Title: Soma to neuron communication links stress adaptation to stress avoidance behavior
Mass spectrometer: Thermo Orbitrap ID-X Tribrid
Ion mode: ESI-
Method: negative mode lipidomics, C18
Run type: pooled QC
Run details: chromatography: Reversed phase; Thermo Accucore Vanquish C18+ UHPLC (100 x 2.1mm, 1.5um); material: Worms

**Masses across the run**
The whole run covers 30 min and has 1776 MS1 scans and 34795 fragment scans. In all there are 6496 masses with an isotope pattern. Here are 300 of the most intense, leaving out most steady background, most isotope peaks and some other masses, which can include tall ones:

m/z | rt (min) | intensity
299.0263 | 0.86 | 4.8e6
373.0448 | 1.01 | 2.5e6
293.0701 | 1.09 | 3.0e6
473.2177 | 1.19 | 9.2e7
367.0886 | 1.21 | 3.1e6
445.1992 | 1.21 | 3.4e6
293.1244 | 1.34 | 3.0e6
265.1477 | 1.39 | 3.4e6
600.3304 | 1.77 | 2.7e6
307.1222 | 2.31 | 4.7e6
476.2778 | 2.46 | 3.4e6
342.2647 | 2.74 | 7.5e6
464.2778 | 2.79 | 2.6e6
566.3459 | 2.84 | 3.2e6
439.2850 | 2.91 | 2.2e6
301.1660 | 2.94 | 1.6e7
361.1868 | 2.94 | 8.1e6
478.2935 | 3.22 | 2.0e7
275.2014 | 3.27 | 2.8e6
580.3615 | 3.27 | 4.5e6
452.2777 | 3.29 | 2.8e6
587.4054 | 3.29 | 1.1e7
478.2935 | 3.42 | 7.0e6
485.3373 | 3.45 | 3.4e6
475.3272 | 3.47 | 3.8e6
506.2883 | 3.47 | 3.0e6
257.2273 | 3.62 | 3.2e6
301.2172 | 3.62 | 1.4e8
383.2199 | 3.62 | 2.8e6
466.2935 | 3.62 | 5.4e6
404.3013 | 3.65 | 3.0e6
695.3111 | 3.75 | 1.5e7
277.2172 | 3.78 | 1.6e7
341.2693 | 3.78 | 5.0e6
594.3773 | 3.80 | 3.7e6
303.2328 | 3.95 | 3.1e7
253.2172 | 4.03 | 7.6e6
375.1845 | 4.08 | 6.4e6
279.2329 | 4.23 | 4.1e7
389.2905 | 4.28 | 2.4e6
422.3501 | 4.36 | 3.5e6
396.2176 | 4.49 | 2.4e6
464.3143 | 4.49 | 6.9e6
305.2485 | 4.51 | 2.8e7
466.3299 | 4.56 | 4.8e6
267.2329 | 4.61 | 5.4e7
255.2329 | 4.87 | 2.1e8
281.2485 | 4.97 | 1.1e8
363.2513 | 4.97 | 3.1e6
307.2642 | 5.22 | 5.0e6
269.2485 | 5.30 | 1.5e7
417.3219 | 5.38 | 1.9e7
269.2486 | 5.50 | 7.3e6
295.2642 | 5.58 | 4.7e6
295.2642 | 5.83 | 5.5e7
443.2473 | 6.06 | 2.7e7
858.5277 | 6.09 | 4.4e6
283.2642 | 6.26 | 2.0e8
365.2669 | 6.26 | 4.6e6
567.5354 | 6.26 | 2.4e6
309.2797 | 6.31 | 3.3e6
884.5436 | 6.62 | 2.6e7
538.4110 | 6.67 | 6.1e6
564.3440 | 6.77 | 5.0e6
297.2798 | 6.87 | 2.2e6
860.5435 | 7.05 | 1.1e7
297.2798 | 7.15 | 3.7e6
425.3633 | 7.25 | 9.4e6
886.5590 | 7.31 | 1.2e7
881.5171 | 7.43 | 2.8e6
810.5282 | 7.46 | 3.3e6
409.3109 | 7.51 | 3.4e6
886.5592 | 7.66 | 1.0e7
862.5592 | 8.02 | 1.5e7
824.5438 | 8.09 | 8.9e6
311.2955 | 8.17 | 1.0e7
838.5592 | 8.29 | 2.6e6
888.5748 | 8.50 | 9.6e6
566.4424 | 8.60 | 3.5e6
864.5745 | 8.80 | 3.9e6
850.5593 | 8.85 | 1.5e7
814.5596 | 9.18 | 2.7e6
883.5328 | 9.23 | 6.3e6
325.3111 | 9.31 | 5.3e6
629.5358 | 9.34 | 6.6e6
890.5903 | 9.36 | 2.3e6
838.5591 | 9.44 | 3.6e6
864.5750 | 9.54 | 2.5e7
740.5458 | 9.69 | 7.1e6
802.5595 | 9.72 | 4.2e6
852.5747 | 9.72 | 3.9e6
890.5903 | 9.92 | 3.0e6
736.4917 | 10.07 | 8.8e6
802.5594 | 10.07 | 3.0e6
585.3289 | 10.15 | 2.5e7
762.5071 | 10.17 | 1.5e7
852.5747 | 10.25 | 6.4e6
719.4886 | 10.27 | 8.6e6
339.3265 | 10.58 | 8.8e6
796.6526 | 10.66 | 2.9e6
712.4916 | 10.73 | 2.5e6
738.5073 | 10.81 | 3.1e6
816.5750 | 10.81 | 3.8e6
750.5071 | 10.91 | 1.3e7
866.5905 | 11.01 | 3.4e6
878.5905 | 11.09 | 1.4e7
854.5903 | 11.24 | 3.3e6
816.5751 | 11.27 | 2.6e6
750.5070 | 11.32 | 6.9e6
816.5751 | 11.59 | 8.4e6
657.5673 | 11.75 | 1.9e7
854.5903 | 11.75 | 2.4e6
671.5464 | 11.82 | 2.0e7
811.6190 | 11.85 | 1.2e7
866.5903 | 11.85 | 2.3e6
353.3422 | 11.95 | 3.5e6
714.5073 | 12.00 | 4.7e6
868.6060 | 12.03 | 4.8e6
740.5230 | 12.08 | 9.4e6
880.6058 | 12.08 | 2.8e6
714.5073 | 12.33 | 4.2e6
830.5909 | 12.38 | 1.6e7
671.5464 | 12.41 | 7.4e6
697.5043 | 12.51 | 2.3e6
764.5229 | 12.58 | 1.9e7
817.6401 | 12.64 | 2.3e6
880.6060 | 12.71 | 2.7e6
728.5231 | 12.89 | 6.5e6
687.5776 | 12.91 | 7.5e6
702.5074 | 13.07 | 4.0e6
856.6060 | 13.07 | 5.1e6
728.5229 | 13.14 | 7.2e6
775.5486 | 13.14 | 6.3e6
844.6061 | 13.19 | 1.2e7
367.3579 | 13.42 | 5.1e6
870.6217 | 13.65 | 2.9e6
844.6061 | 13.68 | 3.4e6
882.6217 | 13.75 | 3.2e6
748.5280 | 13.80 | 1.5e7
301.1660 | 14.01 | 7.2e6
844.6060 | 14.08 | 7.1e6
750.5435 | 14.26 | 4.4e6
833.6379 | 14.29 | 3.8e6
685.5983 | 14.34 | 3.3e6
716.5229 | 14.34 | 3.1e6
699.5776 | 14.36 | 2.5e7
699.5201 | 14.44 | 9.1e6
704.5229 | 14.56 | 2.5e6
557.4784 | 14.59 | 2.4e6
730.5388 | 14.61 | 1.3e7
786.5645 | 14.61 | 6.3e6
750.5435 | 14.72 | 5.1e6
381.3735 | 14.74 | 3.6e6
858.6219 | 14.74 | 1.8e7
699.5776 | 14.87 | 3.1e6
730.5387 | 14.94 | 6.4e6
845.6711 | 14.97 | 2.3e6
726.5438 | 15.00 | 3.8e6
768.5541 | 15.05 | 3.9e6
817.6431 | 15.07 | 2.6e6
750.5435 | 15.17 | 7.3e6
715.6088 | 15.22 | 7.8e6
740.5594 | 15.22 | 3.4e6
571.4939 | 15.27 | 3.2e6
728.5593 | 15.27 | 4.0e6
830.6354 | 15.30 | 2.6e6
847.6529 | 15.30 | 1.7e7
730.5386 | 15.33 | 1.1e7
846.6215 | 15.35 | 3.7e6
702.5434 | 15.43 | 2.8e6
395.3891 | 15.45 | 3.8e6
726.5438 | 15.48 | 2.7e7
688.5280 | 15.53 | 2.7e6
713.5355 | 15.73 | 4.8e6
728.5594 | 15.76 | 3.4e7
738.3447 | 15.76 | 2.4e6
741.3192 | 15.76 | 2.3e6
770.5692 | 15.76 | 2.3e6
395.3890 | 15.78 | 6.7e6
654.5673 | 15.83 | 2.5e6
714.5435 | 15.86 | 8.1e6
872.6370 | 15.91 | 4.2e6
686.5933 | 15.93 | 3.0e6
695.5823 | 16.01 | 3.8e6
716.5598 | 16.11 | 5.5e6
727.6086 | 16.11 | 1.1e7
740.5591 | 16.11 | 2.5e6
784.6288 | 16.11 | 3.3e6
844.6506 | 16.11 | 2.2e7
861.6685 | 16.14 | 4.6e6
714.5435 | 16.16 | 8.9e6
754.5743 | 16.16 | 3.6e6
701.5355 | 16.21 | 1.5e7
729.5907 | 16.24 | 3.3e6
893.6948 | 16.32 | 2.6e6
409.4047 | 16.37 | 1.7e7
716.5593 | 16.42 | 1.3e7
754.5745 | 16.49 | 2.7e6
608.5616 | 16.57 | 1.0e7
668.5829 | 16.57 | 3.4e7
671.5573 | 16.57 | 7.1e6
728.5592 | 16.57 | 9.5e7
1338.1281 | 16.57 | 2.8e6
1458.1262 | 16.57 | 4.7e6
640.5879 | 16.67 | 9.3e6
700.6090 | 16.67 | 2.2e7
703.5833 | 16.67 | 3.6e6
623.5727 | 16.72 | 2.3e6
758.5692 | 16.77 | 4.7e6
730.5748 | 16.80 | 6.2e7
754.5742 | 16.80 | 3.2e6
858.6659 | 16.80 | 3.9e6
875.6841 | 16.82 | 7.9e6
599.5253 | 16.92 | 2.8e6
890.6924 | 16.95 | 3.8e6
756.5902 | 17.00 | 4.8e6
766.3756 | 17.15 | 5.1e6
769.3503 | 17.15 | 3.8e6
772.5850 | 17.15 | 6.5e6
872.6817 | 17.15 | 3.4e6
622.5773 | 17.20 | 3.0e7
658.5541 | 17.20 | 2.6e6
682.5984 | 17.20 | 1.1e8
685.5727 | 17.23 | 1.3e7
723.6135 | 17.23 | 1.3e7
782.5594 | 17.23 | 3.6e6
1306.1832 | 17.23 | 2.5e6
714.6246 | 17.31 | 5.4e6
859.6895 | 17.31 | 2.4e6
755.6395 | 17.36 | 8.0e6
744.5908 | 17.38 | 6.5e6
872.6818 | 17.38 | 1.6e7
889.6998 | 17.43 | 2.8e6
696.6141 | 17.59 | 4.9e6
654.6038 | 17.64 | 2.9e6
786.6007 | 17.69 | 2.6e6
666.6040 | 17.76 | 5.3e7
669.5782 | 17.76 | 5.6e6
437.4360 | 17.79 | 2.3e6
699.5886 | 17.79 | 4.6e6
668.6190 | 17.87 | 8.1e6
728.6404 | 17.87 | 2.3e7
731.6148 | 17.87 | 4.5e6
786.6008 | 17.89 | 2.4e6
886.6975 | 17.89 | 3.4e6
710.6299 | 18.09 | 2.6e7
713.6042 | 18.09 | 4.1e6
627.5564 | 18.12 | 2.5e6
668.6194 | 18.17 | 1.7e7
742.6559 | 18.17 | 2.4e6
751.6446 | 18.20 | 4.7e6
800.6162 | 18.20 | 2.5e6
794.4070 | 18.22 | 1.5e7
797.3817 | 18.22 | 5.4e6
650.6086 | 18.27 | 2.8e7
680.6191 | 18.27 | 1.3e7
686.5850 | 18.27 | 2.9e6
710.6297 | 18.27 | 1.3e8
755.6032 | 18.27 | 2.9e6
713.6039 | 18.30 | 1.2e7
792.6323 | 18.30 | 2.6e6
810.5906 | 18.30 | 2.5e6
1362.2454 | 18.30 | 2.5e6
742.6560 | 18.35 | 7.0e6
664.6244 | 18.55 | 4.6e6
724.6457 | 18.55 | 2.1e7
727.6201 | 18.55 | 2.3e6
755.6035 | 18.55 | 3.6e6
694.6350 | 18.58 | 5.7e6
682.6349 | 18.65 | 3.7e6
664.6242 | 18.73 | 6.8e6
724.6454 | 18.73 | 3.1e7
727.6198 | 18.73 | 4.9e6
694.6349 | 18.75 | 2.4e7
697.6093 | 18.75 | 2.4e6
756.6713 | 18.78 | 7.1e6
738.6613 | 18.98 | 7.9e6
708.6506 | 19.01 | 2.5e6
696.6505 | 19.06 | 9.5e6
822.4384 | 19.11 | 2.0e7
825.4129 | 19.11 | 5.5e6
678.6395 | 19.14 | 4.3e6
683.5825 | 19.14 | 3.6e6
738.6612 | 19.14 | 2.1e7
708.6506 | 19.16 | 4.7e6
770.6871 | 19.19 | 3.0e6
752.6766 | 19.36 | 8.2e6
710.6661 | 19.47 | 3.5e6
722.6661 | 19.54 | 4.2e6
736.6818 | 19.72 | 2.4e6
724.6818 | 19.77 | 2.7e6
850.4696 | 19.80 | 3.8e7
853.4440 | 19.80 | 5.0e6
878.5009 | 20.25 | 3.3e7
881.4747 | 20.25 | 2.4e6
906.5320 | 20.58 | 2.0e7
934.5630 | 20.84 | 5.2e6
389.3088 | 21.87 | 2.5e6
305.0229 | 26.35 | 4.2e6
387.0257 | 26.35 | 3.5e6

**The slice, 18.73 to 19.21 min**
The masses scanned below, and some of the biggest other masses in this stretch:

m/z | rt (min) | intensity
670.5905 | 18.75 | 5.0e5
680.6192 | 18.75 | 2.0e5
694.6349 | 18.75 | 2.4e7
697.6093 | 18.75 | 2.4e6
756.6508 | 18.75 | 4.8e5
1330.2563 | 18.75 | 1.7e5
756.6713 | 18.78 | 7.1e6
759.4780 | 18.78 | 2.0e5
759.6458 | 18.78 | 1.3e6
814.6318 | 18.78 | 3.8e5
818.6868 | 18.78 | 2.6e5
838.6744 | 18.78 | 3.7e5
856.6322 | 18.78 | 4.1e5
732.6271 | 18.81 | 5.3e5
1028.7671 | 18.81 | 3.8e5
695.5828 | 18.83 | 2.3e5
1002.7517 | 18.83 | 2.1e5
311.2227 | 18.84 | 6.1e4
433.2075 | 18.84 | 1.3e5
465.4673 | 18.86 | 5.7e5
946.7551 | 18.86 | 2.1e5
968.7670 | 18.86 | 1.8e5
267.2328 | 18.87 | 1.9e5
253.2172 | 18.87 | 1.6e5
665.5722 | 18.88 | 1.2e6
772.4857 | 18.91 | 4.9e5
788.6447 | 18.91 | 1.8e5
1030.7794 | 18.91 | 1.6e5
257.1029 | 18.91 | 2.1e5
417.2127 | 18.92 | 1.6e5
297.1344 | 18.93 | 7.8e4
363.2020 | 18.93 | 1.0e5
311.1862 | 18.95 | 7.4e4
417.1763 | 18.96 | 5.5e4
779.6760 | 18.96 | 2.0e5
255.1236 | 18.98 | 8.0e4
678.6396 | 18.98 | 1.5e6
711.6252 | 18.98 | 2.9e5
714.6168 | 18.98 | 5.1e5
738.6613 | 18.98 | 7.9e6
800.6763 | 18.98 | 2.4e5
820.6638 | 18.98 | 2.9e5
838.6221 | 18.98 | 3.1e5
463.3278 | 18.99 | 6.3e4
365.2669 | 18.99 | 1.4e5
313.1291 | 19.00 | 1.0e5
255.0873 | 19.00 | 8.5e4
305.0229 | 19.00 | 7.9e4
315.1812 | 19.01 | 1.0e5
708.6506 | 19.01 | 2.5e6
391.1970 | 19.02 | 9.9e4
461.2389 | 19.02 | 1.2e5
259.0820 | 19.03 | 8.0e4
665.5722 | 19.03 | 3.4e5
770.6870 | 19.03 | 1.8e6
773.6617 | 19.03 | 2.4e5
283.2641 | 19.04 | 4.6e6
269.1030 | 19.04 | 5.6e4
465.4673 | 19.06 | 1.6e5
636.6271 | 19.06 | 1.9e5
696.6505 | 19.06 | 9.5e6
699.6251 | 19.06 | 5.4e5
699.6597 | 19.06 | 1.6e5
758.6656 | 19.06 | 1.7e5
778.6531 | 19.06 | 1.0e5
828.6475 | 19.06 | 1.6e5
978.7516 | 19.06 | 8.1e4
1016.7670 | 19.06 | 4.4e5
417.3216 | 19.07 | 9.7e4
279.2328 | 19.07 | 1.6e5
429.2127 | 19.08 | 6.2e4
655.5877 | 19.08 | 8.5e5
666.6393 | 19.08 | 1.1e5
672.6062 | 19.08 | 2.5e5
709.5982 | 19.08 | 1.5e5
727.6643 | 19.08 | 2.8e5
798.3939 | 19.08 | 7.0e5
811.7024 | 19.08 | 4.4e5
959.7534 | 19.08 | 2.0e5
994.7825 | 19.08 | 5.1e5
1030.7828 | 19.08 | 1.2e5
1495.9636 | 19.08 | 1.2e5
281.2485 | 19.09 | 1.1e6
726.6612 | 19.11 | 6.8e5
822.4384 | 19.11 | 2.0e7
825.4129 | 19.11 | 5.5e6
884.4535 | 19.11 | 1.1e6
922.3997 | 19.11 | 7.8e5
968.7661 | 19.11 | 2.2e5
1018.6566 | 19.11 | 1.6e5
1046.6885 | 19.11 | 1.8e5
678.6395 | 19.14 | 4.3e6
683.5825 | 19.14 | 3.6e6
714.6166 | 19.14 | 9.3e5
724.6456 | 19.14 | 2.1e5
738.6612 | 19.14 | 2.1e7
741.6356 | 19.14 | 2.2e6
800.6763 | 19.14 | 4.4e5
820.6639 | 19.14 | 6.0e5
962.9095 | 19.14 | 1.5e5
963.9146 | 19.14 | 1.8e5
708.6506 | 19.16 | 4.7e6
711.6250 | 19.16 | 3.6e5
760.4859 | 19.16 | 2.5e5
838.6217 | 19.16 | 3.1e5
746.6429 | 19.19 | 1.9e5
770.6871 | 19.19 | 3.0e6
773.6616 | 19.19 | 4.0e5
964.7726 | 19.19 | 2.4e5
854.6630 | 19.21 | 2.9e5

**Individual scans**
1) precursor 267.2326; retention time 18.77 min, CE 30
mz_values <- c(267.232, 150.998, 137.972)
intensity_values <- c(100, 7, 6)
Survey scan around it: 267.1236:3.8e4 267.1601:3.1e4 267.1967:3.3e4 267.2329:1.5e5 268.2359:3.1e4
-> The ion is C17H31O2-. A better scan would help confirm this.

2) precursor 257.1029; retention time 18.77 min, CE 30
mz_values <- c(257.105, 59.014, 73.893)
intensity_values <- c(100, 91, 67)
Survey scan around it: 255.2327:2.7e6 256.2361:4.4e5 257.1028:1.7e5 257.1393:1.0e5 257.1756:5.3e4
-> The ion is C12H17O6-. A better scan would help confirm this. The spectrum may be mixed.
Peak assignments: m/z 59.014 C2H3O2- | m/z 257.105 C12H17O6- (precursor)

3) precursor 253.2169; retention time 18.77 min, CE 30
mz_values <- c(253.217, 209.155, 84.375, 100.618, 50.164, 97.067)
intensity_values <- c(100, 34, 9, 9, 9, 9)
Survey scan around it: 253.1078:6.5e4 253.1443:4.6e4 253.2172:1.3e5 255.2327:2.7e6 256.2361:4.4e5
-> Ion C16H29O2-, likely [M-H]- of C16H30O2; structure open. Likely class: Fatty Acyls.
Peak assignments: m/z 97.067 C6H9O- | m/z 209.155 C13H21O2- | m/z 253.217 C16H29O2- (precursor)

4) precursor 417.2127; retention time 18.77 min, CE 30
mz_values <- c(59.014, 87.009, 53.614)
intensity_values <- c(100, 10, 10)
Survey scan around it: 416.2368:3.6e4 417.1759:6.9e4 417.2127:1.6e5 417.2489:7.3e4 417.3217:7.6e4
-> The ion is C20H33O9-. The spectrum may be mixed.
Peak assignments: m/z 59.014 C2H3O2- | m/z 87.009 C3H3O3-

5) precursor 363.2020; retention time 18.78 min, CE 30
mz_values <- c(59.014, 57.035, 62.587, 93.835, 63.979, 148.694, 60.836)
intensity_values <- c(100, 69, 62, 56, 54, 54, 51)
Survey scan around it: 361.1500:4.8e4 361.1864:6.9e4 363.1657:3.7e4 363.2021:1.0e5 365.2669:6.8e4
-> The ion is C17H31O8-.

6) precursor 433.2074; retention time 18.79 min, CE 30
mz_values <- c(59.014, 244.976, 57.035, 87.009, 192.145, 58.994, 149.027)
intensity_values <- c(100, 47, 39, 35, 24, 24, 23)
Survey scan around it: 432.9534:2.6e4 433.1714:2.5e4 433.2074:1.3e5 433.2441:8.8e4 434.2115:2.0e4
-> Tentative composition C20H33O10-. A better scan would help confirm this. The spectrum may be mixed.
Peak assignments: m/z 57.035 C3H5O- | m/z 59.014 C2H3O2- | m/z 87.009 C3H3O3-

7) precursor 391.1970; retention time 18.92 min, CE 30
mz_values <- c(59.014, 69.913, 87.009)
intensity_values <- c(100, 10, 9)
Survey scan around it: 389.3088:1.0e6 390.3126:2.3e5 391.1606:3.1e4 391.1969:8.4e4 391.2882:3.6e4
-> Tentative composition C18H31O9-. The spectrum may be mixed.
Peak assignments: m/z 59.014 C2H3O2- | m/z 87.009 C3H3O3-

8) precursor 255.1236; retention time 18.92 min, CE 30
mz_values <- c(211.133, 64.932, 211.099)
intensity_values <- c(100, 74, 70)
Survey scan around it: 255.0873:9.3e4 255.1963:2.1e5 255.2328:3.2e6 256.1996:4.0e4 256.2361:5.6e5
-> The ion is C13H19O5-. The spectrum may be mixed.

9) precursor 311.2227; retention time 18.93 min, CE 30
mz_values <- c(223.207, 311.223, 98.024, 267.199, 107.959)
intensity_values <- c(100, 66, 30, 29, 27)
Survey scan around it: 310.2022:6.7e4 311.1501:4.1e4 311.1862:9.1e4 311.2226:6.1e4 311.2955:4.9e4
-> Tentative composition C18H31O4-. The spectrum may be mixed.
Peak assignments: m/z 223.207 C15H27O- | m/z 311.223 C18H31O4- (precursor)

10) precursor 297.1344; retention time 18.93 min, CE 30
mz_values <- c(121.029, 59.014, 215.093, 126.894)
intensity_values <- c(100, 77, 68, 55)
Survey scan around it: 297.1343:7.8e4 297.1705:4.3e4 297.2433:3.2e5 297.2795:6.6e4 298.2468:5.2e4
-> Tentative composition C15H21O6-. The spectrum may be mixed.
Peak assignments: m/z 59.014 C2H3O2- | m/z 121.029 C7H5O2- | m/z 215.093 C10H15O5-

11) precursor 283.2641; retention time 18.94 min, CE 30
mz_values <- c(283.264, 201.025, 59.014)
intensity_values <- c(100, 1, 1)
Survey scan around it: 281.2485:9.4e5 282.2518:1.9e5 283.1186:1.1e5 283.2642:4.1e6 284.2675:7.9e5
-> The ion is C18H35O2-. Possibly formed in the source.

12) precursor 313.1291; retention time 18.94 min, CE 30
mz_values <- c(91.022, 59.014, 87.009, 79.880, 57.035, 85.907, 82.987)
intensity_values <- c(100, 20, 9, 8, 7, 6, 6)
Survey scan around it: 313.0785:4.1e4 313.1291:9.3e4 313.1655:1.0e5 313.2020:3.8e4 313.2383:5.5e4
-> The ion is C15H21O7-. Another ion of the same compound would help confirm this. Much of the strong signal is not assigned to this ion. The spectrum may be mixed.

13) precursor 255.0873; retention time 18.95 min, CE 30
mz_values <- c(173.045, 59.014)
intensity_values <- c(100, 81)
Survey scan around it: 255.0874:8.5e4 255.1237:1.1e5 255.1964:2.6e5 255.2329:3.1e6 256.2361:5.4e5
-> Tentative composition C12H15O6-. The spectrum may be mixed.
Peak assignments: m/z 59.014 C2H3O2- | m/z 173.045 C7H9O5-

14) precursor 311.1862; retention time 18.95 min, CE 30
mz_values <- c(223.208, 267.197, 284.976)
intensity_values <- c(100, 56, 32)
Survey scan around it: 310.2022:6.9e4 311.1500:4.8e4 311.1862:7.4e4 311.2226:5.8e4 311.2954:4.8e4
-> Ion C17H27O5-, likely [M-H]- of C17H28O5; structure open. The spectrum may be mixed.

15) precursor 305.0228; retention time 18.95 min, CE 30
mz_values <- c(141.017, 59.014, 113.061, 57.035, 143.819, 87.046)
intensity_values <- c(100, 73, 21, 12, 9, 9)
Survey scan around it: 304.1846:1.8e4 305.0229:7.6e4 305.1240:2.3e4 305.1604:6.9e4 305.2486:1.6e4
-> Likely salt cluster ion: C8H12O8Na3-. The spectrum may be mixed.

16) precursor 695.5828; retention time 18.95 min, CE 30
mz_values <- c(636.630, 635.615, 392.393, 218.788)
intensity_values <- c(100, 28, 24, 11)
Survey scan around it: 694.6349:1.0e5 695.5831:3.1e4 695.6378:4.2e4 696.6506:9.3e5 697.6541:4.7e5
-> Likely inorganic or metal-containing ion. The spectrum may be mixed.

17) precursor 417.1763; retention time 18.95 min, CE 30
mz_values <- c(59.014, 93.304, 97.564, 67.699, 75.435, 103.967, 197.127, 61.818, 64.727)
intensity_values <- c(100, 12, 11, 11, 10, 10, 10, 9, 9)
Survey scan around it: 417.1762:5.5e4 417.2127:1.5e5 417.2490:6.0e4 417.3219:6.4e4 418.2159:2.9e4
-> Tentative composition C19H29O10-. The spectrum may be mixed.
Peak assignments: m/z 59.014 C2H3O2-

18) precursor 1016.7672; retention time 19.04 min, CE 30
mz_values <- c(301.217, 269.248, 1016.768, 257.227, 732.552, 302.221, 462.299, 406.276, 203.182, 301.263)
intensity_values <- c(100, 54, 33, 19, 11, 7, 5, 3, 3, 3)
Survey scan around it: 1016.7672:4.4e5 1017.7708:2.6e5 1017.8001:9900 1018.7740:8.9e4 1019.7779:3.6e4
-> Ion C60H107NO9P-, likely [M-H]- of C60H108NO9P; structure open. Likely class: Glycerophospholipids.
Candidates for C60H108NO9P [M-H]-, with the chance of each: CCC=CCC=CCC=CCC=CCC=CCCCC(=O)OC(COC(=O)CCCCCCCCCCCCCCCC)COP(=O)(O)OCCNC(=O)CCCCCCCCCCCCCCCCC, p=0.50 | CCC=CCC=CCC=CCC=CCC=CCCCC(=O)OCC(COP(=O)(O)OCCNC(=O)CCCCCCCCCCCCCCCCC)OC(=O)CCCCCCCCCCCCCCCC, p=0.15 | something else, p=0.35
Peak assignments: m/z 257.227 C19H29- | m/z 269.248 C17H33O2- | m/z 301.217 C20H29O2- | m/z 462.299 C23H45NO6P- | m/z 1016.768 C60H107NO9P- (precursor)

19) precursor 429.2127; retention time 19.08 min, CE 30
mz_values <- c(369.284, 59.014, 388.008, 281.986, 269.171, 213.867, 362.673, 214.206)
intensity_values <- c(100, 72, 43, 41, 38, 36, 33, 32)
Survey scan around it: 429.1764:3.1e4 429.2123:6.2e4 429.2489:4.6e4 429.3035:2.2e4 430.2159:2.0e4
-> Tentative composition C21H33O9-. A better scan would help confirm this. Much of the strong signal is not assigned to this ion. The spectrum may be mixed.

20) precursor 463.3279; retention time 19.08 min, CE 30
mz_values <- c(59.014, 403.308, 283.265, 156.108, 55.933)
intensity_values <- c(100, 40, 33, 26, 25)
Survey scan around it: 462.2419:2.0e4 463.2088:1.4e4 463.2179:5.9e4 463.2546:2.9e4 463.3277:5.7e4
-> The ion is C24H47O8-. Another ion of the same compound would help confirm this.
Peak assignments: m/z 59.014 C2H3O2- | m/z 283.265 C18H35O2- | m/z 403.308 C22H43O6-

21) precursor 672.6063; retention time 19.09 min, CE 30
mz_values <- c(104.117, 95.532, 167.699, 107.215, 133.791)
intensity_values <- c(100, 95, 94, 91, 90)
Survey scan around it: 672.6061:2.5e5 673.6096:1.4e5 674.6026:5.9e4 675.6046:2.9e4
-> The ion is C41H83ClNO3-. Another ion of the same compound would help confirm this. Much of the strong signal is not assigned to this ion.

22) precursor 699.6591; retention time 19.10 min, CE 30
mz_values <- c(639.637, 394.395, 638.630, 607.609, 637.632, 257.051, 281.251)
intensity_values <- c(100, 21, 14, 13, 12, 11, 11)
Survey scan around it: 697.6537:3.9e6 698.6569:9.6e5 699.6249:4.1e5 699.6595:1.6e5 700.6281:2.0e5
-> Likely inorganic or metal-containing ion. The spectrum may be mixed.

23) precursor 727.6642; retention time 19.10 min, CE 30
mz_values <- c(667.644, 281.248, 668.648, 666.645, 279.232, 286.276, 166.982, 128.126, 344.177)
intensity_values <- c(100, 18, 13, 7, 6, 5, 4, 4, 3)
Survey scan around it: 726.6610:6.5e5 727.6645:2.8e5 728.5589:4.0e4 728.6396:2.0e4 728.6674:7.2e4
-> Tentative composition C44H88NO6-. The selected precursor is its M+1 isotope peak.

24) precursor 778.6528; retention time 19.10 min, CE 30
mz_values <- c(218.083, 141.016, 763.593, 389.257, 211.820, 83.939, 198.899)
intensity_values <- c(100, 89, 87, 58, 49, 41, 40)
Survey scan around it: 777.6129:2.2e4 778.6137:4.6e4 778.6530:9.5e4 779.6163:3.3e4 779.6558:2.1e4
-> The ion is C45H89NNaO7-. Another ion of the same compound would help confirm this.

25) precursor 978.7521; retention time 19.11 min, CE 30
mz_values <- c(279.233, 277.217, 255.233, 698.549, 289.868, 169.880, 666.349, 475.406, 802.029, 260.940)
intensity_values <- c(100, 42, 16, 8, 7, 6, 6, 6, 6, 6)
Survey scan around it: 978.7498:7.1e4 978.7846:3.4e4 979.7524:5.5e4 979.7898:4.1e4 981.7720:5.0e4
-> Tentative composition C57H105NO9P-.
Peak assignments: m/z 255.233 C16H31O2- | m/z 277.217 C18H29O2- | m/z 279.233 C18H31O2- | m/z 698.549 C40H77NO6P-

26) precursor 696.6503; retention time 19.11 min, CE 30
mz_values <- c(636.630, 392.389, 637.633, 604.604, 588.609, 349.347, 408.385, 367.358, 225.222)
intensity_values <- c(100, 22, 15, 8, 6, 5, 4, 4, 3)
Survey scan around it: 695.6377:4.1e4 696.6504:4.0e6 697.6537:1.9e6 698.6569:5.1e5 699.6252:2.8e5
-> [M+CH3COO]- of Cer 41:0;O2, C41H83NO3.
Peak assignments: m/z 349.347 C24H45O- | m/z 392.389 C26H50NO- | m/z 408.385 C26H50NO2- | m/z 588.609 C40H78NO- | m/z 604.604 C40H78NO2- | m/z 636.630 C41H82NO3-

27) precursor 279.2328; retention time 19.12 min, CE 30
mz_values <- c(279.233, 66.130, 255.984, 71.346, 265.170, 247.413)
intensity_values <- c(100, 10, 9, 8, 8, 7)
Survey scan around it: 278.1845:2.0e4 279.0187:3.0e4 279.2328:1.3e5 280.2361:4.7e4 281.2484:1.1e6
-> Tentative composition C18H31O2-. Possibly formed in the source.

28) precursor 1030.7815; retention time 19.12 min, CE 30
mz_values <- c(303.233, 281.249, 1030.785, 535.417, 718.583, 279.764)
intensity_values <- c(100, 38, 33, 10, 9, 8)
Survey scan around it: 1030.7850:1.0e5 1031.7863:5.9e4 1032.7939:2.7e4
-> Tentative composition C61H109NO9P-. A better scan would help confirm this.
Candidates for C61H110NO9P [M-H]-, with the chance of each: CCC=CCC=CCC=CCC=CCCCCCCC(=O)OC(COC(=O)CCCCC=CCCCCCCCCCCC)COP(=O)(O)OCCNC(=O)CCCCCCCCCCCCCCCCC, p=0.04 | CCC=CCC=CCC=CCC=CCCCCCCC(=O)OC(COC(=O)CCCCCCCCCC=CCCCCCC)COP(=O)(O)OCCNC(=O)CCCCCCCCCCCCCCCCC, p=0.04 | CCC=CCC=CCC=CCC=CCCCCCCC(=O)OC(COC(=O)CCCCCCCC=CCCCCCCCC)COP(=O)(O)OCCNC(=O)CCCCCCCCCCCCCCCCC, p=0.04 | CCC=CCC=CCC=CCC=CCCCCCCC(=O)OCC(COP(=O)(O)OCCNC(=O)CCCCCCCCC)OC(=O)CCCCCCCCCCCCCCCC=CCCCCCCCC, p=0.03 | CCC=CCC=CCC=CCC=CCCCCCCC(=O)OCC(COP(=O)(O)OCCNC(=O)CCCCCCCCCCCCCCC)OC(=O)CCCCCCCCCC=CCCCCCCCC, p=0.03 | something else, p=0.82
Peak assignments: m/z 281.249 C18H33O2- | m/z 303.233 C20H31O2- | m/z 1030.785 C61H109NO9P- (precursor)

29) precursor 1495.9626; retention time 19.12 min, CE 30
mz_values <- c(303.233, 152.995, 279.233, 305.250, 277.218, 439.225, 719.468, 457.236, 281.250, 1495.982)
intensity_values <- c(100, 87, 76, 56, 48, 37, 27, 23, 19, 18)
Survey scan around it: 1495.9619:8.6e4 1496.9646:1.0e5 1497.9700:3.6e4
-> Tentative composition C85H141O17P2-. Likely class: Glycerophospholipids.
Peak assignments: m/z 152.995 C3H6O5P- | m/z 279.233 C18H31O2- | m/z 303.233 C20H31O2- | m/z 439.225 C23H36O6P- | m/z 457.236 C23H38O7P- | m/z 1495.982 C85H141O17P2- (precursor)

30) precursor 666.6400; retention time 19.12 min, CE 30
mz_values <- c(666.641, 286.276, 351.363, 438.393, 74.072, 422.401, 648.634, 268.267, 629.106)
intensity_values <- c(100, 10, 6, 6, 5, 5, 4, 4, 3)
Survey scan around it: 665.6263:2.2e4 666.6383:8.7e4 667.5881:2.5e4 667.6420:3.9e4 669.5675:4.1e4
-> A weak lead: Cer 42:0;O3, C42H85NO4, [M-H]-.

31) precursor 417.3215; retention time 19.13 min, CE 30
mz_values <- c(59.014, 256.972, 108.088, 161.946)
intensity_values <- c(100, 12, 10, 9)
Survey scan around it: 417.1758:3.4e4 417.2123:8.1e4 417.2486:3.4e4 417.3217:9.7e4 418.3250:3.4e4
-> The ion is C23H45O6-.
Peak assignments: m/z 59.014 C2H3O2-

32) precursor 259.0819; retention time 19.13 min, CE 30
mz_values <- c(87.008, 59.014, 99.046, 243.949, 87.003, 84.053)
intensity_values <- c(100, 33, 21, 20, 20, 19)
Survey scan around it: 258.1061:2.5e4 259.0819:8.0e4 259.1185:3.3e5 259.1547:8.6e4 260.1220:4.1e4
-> The ion is C11H15O7-.
Peak assignments: m/z 59.014 C2H3O2- | m/z 87.008 C3H3O3- | m/z 99.046 C5H7O2-

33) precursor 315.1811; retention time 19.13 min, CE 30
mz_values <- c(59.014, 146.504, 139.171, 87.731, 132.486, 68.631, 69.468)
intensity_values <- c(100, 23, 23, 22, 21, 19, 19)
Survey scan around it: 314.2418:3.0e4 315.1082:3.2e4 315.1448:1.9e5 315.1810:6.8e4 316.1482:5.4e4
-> The ion is C16H27O6-. A better scan would help confirm this. The spectrum may be mixed.

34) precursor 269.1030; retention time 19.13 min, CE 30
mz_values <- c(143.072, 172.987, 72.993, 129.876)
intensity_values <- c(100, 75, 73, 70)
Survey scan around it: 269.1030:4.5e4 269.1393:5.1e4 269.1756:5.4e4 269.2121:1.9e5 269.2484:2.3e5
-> Tentative composition C13H17O6-. The spectrum may be mixed.
Peak assignments: m/z 72.993 C2HO3- | m/z 143.072 C7H11O3-

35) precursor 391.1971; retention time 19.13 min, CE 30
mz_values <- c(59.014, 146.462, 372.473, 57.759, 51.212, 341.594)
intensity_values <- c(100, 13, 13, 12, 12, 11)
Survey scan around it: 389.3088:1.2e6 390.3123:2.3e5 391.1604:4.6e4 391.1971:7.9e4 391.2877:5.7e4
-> The ion is C18H31O9-. A better scan would help confirm this. The spectrum may be mixed.
Peak assignments: m/z 59.014 C2H3O2-

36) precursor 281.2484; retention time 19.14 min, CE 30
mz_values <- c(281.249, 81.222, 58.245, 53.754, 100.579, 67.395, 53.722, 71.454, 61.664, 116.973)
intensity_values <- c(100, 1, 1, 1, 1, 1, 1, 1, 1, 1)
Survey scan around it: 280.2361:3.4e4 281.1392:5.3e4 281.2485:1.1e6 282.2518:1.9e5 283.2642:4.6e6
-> Tentative composition C18H33O2-. A better scan would help confirm this.

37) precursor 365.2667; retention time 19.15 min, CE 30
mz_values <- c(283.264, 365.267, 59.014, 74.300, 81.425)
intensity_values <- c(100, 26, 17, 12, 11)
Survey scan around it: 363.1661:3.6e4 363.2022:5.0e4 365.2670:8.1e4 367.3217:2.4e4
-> Tentative composition C20H38NaO4-. Another ion of the same compound would help confirm this.
Peak assignments: m/z 59.014 C2H3O2- | m/z 283.264 C18H35O2- | m/z 365.267 C20H38NaO4- (precursor)

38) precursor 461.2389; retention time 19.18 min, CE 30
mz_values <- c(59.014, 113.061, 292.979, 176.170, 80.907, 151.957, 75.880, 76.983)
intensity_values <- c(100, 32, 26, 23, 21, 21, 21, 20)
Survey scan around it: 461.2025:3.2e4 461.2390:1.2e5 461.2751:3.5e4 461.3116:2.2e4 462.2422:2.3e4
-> Tentative composition C22H37O10-.
Peak assignments: m/z 59.014 C2H3O2- | m/z 113.061 C6H9O2-

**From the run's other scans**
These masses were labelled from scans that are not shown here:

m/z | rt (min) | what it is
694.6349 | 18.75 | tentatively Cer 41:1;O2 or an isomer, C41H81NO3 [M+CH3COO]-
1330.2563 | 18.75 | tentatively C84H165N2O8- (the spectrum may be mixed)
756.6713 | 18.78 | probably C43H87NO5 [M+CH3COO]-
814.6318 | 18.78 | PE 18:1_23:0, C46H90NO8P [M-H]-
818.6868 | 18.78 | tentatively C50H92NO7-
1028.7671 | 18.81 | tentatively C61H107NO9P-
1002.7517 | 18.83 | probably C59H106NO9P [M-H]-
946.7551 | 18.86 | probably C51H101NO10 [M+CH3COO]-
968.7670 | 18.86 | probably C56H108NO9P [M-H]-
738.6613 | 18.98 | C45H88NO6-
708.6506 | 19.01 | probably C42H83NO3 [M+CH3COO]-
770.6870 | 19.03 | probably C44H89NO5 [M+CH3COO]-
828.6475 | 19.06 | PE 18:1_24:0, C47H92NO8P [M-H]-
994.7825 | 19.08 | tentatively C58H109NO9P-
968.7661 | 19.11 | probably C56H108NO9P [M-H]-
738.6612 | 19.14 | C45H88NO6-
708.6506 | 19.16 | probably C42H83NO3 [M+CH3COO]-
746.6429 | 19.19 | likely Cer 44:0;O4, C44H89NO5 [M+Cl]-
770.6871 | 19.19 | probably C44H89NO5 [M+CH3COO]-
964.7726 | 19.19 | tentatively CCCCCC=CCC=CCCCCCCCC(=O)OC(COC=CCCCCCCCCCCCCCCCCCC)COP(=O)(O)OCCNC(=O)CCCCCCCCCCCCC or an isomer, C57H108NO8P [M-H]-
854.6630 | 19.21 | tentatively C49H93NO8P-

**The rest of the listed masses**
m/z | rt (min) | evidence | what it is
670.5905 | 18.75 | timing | probably [M+Cl]- of the molecule that gives 694.6349 (tentatively Cer 41:1;O2 or an isomer)
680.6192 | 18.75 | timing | probably [M+HCOO]- of the molecule that gives 694.6349 (tentatively Cer 41:1;O2 or an isomer)
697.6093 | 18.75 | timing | probably [M+NO3]- of the molecule that gives 694.6349 (tentatively Cer 41:1;O2 or an isomer)
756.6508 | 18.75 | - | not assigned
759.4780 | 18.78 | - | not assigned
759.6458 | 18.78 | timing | probably [M+NO3]- of the molecule that gives 756.6713 (C43H87NO5)
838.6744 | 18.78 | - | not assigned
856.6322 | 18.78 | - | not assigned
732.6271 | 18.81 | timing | probably [M+Cl]- of the molecule that gives 756.6713 (C43H87NO5)
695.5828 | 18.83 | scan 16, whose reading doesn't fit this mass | not assigned
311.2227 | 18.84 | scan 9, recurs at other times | tentatively C18H31O4- (the spectrum may be mixed) (perhaps background, or a peak's tail)
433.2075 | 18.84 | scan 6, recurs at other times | tentatively C20H33O10- (the spectrum may be mixed) (perhaps background, or a peak's tail)
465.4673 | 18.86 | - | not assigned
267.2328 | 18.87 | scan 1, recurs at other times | probably C17H31O2- (perhaps background, or a peak's tail)
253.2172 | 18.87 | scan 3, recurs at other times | probably C16H30O2 [M-H]- (perhaps background, or a peak's tail)
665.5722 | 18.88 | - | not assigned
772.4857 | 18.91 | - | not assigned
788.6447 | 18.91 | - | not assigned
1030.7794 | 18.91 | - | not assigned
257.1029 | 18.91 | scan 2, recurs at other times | probably C12H17O6- (the spectrum may be mixed) (perhaps background, or a peak's tail)
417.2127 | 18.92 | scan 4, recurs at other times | C20H33O9- (the spectrum may be mixed) (perhaps background, or a peak's tail)
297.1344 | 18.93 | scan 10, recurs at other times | tentatively C15H21O6- (the spectrum may be mixed) (perhaps background, or a peak's tail)
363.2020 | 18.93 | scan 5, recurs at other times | probably C17H31O8- (perhaps background, or a peak's tail)
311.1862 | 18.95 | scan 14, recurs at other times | probably C17H28O5 [M-H]- (the spectrum may be mixed) (perhaps background, or a peak's tail)
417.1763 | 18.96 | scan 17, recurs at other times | tentatively C19H29O10- (the spectrum may be mixed) (perhaps background, or a peak's tail)
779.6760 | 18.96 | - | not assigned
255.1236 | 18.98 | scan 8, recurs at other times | probably C13H19O5- (the spectrum may be mixed) (perhaps background, or a peak's tail)
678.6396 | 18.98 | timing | probably [M-H]- of the molecule that gives 738.6613 (C43H85NO4)
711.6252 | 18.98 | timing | probably [M+NO3]- of the molecule that gives 708.6506 (C42H83NO3)
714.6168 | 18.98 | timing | probably [M+Cl]- of the molecule that gives 738.6613 (C43H85NO4)
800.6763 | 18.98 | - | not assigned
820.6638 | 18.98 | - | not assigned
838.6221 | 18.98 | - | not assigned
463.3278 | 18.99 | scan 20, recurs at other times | probably C24H47O8- (perhaps background, or a peak's tail)
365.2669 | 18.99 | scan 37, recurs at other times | tentatively C20H38NaO4- (perhaps background, or a peak's tail)
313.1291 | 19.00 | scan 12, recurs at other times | probably C15H21O7- (the spectrum may be mixed) (perhaps background, or a peak's tail)
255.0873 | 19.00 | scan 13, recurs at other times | tentatively C12H15O6- (the spectrum may be mixed) (perhaps background, or a peak's tail)
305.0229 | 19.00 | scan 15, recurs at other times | probably a salt cluster ion (perhaps background, or a peak's tail)
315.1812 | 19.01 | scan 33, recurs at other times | probably C16H27O6- (the spectrum may be mixed) (perhaps background, or a peak's tail)
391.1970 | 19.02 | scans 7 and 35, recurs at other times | tentatively C18H31O9- (the spectrum may be mixed) (perhaps background, or a peak's tail)
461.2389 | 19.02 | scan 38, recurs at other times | tentatively C22H37O10- (perhaps background, or a peak's tail)
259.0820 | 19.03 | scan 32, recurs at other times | C11H15O7- (perhaps background, or a peak's tail)
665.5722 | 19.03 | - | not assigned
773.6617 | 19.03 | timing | probably [M+NO3]- of the molecule that gives 770.6870 (C44H89NO5)
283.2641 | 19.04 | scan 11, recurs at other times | probably C18H35O2- (perhaps background, or a peak's tail)
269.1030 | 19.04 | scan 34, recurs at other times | tentatively C13H17O6- (the spectrum may be mixed) (perhaps background, or a peak's tail)
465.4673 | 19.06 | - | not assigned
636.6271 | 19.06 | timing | probably [M-H]- of the molecule that gives 696.6505 (Cer 41:0;O2)
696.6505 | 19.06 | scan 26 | Cer 41:0;O2, C41H83NO3 [M+CH3COO]-
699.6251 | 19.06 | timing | probably [M+NO3]- of the molecule that gives 696.6505 (Cer 41:0;O2)
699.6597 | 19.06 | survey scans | probably an isotope peak of 696.6505
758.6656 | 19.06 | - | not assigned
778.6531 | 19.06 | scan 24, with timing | probably [M-H+HCOONa]- of the molecule that gives 770.6870 (C44H89NO5)
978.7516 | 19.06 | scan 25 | tentatively C57H105NO9P-
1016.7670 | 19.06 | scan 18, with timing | probably C60H108NO9P [M-H]-, though it may just be [M-H+HCOONa]- of the molecule that gives 994.7825 (tentatively C57H108NO7P)
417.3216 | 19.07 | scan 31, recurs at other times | C23H45O6- (perhaps background, or a peak's tail)
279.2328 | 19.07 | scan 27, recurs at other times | tentatively C18H31O2- (perhaps background, or a peak's tail)
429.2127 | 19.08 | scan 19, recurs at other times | tentatively C21H33O9- (the spectrum may be mixed) (perhaps background, or a peak's tail)
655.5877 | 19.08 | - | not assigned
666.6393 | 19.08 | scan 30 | tentatively Cer 42:0;O3, C42H85NO4 [M-H]-
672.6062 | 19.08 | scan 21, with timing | probably [M+Cl]- of the molecule that gives 696.6505 (Cer 41:0;O2)
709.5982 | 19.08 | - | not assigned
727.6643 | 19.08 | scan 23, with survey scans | probably an isotope peak of 726.6612
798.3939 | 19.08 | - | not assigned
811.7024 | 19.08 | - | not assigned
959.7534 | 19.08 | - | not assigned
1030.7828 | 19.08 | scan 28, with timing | tentatively C61H109NO9P-, though it may just be [M-H+CH3COONa]- of the molecule that gives 994.7825 (tentatively C57H108NO7P)
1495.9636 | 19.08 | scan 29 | tentatively C85H141O17P2-
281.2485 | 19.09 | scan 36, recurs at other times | tentatively C18H33O2- (perhaps background, or a peak's tail)
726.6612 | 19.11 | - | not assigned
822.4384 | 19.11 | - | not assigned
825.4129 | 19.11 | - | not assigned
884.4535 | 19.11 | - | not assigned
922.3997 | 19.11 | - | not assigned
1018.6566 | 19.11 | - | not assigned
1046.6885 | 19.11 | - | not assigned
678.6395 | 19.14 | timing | probably [M-H]- of the molecule that gives 738.6612 (C43H85NO4)
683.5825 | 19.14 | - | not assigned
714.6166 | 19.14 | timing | probably [M+Cl]- of the molecule that gives 738.6612 (C43H85NO4)
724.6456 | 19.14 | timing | probably [M+HCOO]- of the molecule that gives 738.6612 (C43H85NO4)
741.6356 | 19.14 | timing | probably [M+NO3]- of the molecule that gives 738.6612 (C43H85NO4)
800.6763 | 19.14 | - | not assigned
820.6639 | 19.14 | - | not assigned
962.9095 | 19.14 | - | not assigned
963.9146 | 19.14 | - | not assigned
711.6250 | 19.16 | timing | probably [M+NO3]- of the molecule that gives 708.6506 (C42H83NO3)
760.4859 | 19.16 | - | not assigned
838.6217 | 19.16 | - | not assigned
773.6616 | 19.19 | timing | probably [M+NO3]- of the molecule that gives 746.6429 (likely Cer 44:0;O4)

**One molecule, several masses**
- At 18.75 min, 4 masses probably come from one molecule, tentatively Cer 41:1;O2 or an isomer (C41H81NO3): 694.6349 [M+CH3COO]-, 680.6192 [M+HCOO]-, 670.5905 [M+Cl]- and 697.6093 [M+NO3]-.
- At 18.78 min, 3 masses probably come from one molecule, C43H87NO5: 756.6713 [M+CH3COO]-, 732.6271 [M+Cl]- and 759.6458 [M+NO3]-.
- At 18.98 min, 3 masses probably come from one molecule, C43H85NO4: 738.6613 [M+CH3COO]-, 678.6396 [M-H]- and 714.6168 [M+Cl]-.
- At 19.01 min, 2 masses probably come from one molecule, C42H83NO3: 708.6506 [M+CH3COO]- and 711.6252 [M+NO3]-.
- At 19.03 min, 3 masses probably come from one molecule, C44H89NO5: 770.6870 [M+CH3COO]-, 773.6617 [M+NO3]- and 778.6531 [M-H+HCOONa]-.
- At 19.06 min, 4 masses probably come from one molecule, Cer 41:0;O2 (C41H83NO3): 696.6505 [M+CH3COO]-, 636.6271 [M-H]-, 672.6062 [M+Cl]- and 699.6251 [M+NO3]-.
- At 19.14 min, 5 masses probably come from one molecule, C43H85NO4: 738.6612 [M+CH3COO]-, 678.6395 [M-H]-, 724.6456 [M+HCOO]-, 714.6166 [M+Cl]- and 741.6356 [M+NO3]-.
- At 19.16 min, 2 masses probably come from one molecule, C42H83NO3: 708.6506 [M+CH3COO]- and 711.6250 [M+NO3]-.
- At 19.19 min, 2 masses probably come from one molecule, likely Cer 44:0;O4 (C44H89NO5): 746.6429 [M+Cl]- and 773.6616 [M+NO3]-.